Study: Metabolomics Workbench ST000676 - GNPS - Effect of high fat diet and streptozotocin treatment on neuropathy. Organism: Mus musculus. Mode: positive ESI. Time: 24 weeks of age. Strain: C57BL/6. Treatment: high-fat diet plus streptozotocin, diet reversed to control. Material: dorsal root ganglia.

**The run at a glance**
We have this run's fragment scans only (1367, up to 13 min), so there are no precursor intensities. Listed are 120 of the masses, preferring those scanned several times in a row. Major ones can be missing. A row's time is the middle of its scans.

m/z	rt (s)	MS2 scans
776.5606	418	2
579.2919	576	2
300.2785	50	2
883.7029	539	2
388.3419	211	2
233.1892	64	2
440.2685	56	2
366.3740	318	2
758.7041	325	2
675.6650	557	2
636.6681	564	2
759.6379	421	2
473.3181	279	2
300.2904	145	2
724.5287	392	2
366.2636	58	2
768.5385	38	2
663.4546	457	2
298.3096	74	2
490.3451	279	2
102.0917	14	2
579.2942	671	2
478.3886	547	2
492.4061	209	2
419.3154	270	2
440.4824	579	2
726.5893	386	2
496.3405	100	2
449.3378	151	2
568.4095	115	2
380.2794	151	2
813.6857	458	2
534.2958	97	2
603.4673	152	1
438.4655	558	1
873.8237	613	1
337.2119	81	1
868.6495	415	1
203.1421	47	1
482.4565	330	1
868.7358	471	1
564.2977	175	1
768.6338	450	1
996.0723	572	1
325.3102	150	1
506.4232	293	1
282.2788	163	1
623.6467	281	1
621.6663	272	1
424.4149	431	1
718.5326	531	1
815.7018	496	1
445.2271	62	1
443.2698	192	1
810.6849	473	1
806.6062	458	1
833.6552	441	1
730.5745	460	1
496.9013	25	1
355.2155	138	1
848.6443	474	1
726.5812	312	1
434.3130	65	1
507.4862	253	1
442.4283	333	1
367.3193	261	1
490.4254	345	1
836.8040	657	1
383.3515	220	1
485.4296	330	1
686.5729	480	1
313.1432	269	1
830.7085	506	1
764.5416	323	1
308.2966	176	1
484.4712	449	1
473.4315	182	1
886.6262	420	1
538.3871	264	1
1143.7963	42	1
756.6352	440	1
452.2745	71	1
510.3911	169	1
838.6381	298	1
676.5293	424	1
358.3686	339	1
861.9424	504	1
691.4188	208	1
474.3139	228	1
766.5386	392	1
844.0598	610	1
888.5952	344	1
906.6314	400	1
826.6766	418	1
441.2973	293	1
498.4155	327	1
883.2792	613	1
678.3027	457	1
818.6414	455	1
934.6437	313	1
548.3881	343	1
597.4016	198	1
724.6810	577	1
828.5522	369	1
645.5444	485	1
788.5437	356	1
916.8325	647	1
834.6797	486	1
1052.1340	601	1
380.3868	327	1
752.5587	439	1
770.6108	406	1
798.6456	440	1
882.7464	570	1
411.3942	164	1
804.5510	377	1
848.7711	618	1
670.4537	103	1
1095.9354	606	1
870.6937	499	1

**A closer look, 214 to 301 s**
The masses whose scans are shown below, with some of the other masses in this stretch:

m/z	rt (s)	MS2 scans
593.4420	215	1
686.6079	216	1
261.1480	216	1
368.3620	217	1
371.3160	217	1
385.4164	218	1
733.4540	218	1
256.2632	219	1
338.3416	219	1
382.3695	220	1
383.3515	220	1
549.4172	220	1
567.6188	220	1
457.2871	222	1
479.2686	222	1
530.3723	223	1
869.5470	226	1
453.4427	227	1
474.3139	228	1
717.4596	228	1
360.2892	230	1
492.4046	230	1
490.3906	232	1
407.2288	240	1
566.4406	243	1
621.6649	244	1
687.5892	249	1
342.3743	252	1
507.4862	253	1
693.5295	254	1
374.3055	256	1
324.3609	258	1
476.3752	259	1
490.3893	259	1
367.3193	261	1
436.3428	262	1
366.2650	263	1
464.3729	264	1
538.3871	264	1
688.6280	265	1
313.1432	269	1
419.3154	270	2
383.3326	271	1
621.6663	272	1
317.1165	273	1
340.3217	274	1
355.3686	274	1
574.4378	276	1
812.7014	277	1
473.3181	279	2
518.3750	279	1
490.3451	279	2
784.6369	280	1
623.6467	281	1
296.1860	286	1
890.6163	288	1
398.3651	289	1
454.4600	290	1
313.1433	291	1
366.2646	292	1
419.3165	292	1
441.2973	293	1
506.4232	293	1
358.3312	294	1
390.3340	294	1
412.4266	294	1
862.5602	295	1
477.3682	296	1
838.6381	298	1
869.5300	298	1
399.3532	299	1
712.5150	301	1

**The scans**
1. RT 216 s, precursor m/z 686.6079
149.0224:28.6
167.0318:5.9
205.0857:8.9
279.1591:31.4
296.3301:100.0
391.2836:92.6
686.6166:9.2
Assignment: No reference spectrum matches. Ranked ion formulas (unconfirmed): C44H80NO4+ 0.85. Assuming C44H80NO4+: peaks explained: 391.2836 C24H39O4+, 296.3301 C20H42N+, 279.1591 C16H23O4+, 205.0857 C12H13O3+, 149.0224 C8H5O3+.

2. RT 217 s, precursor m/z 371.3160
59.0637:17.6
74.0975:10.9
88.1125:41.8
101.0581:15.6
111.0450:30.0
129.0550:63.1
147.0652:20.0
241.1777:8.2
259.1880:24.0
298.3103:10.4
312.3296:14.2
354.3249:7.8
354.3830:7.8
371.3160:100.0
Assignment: The ion is C22H43O4+. This scan alone may not settle the call.

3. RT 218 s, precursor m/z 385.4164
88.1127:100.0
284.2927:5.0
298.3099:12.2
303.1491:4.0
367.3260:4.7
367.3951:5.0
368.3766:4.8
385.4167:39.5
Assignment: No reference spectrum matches. Ranked ion formulas (unconfirmed): C24H53N2O+ 0.59. Top candidate: [M+H]+ of C24H52N2O. Assuming C24H53N2O+: fragment formulas: 298.3099 C19H40NO+, 284.2927 C18H38NO+, 88.1127 C5H14N+.

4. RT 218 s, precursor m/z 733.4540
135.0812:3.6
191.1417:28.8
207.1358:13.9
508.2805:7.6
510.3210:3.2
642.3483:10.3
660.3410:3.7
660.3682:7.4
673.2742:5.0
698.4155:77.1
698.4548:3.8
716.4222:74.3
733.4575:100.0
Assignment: Tentative composition C42H61N4O7+.
Fragment ions:
733.4575: precursor
716.4222: C42H58N3O7+ loss of NH3
698.4155: C42H56N3O6+ loss of H2O + NH3
510.3210: C31H44NO5+
508.2805: C29H38N3O5+
207.1358: C11H17N3O+•
135.0812: C9H11O+

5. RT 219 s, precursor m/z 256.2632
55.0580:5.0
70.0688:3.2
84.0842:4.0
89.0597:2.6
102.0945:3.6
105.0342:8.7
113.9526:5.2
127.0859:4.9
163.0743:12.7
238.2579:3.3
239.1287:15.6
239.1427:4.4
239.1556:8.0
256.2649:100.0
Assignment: Tentative composition C16H34NO+. The call may need more than this one scan.

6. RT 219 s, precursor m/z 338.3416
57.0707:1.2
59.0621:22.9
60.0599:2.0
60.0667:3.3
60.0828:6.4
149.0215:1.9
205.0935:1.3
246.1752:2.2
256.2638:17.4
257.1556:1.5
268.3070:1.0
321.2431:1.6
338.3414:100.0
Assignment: The ion is C22H44NO+. This scan alone may not settle the call.

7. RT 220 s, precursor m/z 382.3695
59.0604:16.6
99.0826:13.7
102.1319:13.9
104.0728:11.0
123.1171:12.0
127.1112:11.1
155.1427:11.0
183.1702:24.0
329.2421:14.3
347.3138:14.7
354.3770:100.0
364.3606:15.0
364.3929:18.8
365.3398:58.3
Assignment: Tentative composition C24H48NO2+.

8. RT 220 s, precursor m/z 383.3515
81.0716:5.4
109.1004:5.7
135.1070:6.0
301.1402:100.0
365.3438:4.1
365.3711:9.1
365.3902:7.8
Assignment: Tentative composition C24H47O3+. The call may need more than this one scan.

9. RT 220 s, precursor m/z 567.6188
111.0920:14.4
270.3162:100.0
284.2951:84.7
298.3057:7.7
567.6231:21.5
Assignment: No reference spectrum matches. Ranked ion formulas (unconfirmed): C37H79N2O+ 0.49. Low-mass fragments fit 111.0920 C6H11N2+.

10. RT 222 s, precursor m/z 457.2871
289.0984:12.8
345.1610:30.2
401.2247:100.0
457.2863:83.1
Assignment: Likely formula C28H41O3P ([M+H]+, ion C28H42O3P+).
Possible structures for C28H41O3P [M+H]+ (probability):
CC(C)(C)c1cc(C(C)(C)C)c2op(O)oc3c(C(C)(C)C)cc(C(C)(C)C)cc3c2c1: 27%
other: 73%
Fragment ions:
457.2863: precursor
401.2247: C24H34O3P+ loss of C4H8
345.1610: C20H26O3P+ loss of C8H16
289.0984: C16H18O3P+ loss of C12H24

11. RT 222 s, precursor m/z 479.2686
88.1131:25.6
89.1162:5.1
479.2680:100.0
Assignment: Comes out with scan 10, and the two masses fit one molecule, C28H41O3P, as [M+H]+ there and [M+Na]+ here. The ion is then C28H41NaO3P+.

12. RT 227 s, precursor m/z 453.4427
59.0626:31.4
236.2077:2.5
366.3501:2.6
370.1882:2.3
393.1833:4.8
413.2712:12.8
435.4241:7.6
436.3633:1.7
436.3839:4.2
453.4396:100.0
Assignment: Tentative composition C28H57N2O2+. This ion alone may not settle the call.

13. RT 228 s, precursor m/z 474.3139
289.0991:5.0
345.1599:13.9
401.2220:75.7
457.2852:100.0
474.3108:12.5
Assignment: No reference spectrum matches. Ranked ion formulas (unconfirmed): C28H45NO3P+ 0.09. Precursor loses NH3 to 457.2852.

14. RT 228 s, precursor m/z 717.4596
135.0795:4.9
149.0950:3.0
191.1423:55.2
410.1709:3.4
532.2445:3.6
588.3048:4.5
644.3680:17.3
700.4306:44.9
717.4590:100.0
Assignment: Tentatively Antioxidant TH-1790, Cc1cc(C(C)(C)C)c(O)c(C)c1Cn1c(=O)n(Cc2c(C)cc(C(C)(C)C)c(O)c2C)c(=O)n(Cc2c(C)cc(C(C)(C)C)c(O)c2C)c1=O (C42H57N3O6, [M+NH4]+).
Possible structures for C42H57N3O6 [M+NH4]+ (probability):
Antioxidant TH-1790, Cc1cc(C(C)(C)C)c(O)c(C)c1Cn1c(=O)n(Cc2c(C)cc(C(C)(C)C)c(O)c2C)c(=O)n(Cc2c(C)cc(C(C)(C)C)c(O)c2C)c1=O: 65%
other: 35%
Fragment ions:
717.4590: precursor
700.4306: C42H58N3O6+ loss of NH3
644.3680: C38H50N3O6+ loss of C4H11N
588.3048: C34H42N3O6+ loss of C8H19N
532.2445: C30H34N3O6+ loss of C12H27N
410.1709: C22H24N3O5+
191.1423: C13H19O+
149.0950: C10H13O+
135.0795: C9H11O+

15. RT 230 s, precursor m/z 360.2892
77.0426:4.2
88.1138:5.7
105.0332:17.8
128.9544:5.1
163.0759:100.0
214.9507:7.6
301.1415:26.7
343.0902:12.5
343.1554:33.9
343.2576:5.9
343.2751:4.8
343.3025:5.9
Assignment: Tentative composition C23H38NO2+. This scan alone may not settle the call.
Fragment ions:
163.0759: C10H11O2+ loss of C13H27N
105.0332: C7H5O+

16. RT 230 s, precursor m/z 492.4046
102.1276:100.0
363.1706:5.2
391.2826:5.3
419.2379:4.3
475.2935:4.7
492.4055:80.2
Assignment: Tentative composition C30H54NO4+. This scan alone may not settle the call.
Fragment ions:
492.4055: precursor
391.2826: C24H39O4+ loss of C6H15N
102.1276: C6H16N+

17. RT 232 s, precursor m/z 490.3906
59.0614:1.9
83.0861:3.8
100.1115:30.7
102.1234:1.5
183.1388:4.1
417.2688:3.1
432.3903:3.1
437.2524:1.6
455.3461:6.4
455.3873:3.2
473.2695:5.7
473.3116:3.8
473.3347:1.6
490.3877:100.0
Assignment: The ion is C30H52NO4+.
Fragment ions:
490.3877: precursor
183.1388: C11H19O2+
100.1115: C6H14N+
83.0861: C6H11+

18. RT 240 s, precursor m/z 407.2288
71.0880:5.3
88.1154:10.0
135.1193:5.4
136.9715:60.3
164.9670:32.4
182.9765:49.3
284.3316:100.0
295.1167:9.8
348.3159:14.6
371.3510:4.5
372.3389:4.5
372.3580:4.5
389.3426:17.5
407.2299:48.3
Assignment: The ion is C20H39O4S2+. This scan alone may not settle the call.

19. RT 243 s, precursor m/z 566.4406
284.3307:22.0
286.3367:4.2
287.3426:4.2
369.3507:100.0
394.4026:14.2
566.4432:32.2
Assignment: Tentative composition C33H60NO6+.
Fragment ions:
566.4432: precursor
394.4026: C26H52NO+ loss of C7H8O5
369.3507: C27H45+ loss of C6H15NO6
284.3307: C19H42N+

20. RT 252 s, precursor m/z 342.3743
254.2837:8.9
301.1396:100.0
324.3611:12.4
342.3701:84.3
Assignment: Tentative composition C22H48NO+.

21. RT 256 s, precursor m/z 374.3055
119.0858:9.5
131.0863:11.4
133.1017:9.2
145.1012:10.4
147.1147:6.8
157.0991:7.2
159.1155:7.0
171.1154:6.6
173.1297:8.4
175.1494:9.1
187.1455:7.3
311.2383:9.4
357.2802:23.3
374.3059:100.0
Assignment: Tentative composition C24H40NO2+.
Fragment ions:
374.3059: precursor
357.2802: C24H37O2+ loss of NH3
311.2383: C22H31O+
159.1155: C12H15+
145.1012: C11H13+
133.1017: C10H13+
131.0863: C10H11+
119.0858: C9H11+

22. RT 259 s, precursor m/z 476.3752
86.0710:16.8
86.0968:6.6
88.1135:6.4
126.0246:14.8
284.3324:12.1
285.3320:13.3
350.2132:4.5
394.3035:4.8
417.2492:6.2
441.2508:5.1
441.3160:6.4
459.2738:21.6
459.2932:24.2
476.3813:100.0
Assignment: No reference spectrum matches. No formula scored well. Low-mass fragments fit 86.0968 C5H12N+.

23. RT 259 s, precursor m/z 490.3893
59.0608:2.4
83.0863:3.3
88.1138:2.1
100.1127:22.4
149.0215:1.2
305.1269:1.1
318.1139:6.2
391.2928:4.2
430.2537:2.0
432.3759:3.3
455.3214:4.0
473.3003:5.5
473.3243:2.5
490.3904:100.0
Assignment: Tentative composition C30H52NO4+. This scan alone may not settle the call.

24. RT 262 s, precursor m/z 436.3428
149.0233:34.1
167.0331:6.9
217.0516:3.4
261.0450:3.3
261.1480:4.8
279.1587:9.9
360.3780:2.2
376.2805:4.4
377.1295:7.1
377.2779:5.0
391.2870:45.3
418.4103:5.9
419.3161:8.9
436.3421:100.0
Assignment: Tentative composition C26H46NO4+. This scan alone may not settle the call.

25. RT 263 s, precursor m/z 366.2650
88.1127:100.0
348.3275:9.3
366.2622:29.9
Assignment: Tentative composition C21H36NO4+.
Fragment ions:
366.2622: precursor
88.1127: C5H14N+

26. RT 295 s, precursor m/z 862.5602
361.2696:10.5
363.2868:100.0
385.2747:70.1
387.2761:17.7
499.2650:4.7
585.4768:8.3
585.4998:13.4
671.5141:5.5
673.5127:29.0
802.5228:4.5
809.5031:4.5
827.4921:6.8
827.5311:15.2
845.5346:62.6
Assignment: Tentative composition C48H81NO10P+.
Fragment ions:
845.5346: C48H78O10P+ loss of NH3
671.5141: C42H72O4P+ loss of C6H9NO6
385.2747: C25H37O3+
363.2868: C23H39O3+

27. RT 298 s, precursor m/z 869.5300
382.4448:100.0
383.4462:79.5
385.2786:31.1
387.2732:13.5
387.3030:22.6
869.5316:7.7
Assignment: The ion is C50H78O10P+. This scan alone may not settle the call.

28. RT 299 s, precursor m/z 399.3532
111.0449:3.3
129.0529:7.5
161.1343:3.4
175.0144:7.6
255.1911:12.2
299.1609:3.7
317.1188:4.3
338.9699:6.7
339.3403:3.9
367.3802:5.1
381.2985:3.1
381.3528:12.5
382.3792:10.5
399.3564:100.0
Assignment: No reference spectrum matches. No formula scored well. Low-mass fragments fit 111.0449 C6H7O2+.

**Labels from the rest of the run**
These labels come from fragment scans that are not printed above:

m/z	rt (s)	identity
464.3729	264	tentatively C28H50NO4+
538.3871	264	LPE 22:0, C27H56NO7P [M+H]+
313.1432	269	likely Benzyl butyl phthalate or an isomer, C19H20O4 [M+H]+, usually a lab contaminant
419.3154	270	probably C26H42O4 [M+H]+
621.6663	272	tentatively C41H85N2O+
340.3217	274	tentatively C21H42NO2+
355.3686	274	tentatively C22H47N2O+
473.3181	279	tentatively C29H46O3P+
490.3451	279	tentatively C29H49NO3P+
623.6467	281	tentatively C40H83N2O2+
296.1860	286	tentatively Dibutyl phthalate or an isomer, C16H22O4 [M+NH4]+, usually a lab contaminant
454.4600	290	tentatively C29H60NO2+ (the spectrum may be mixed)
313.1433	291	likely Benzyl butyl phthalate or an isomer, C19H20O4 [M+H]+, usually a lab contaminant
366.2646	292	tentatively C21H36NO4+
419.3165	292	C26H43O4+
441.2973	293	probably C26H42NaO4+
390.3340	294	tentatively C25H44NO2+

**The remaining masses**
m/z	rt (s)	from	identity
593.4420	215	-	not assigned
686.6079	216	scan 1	not assigned
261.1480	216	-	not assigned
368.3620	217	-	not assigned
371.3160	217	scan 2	probably C22H43O4+
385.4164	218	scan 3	not assigned
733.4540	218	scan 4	tentatively C42H61N4O7+
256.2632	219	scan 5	tentatively C16H34NO+
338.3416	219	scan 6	probably C22H44NO+
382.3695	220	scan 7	tentatively C24H48NO2+
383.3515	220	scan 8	tentatively C24H47O3+
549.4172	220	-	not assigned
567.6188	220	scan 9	not assigned
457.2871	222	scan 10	probably C28H41O3P [M+H]+
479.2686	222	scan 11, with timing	probably [M+Na]+ of the molecule that gives 457.2871 (C28H41O3P)
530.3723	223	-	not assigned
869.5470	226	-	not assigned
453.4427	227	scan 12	tentatively C28H57N2O2+
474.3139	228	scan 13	not assigned
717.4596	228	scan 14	tentatively Antioxidant TH-1790, C42H57N3O6 [M+NH4]+, usually a lab contaminant
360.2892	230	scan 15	tentatively C23H38NO2+
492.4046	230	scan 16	tentatively C30H54NO4+
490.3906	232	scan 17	C30H52NO4+
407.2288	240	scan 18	probably C20H39O4S2+
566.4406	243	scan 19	tentatively C33H60NO6+
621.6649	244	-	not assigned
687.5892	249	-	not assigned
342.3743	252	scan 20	tentatively C22H48NO+
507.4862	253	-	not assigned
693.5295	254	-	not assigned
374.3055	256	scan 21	tentatively C24H40NO2+
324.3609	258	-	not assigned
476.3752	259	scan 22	not assigned
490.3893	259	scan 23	tentatively C30H52NO4+
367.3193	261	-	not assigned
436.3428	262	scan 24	tentatively C26H46NO4+
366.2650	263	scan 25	tentatively C21H36NO4+
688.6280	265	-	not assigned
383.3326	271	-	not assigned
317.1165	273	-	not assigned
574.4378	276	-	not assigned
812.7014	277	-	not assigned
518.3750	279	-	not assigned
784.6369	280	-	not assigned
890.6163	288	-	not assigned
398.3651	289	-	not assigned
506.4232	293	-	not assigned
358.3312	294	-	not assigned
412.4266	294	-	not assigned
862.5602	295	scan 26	tentatively C48H81NO10P+
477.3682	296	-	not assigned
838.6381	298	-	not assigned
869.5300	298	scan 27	probably C50H78O10P+
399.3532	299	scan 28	not assigned
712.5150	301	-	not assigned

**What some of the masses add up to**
- At 222 s, 2 masses probably come from one molecule, C28H41O3P: 457.2871 [M+H]+ and 479.2686 [M+Na]+.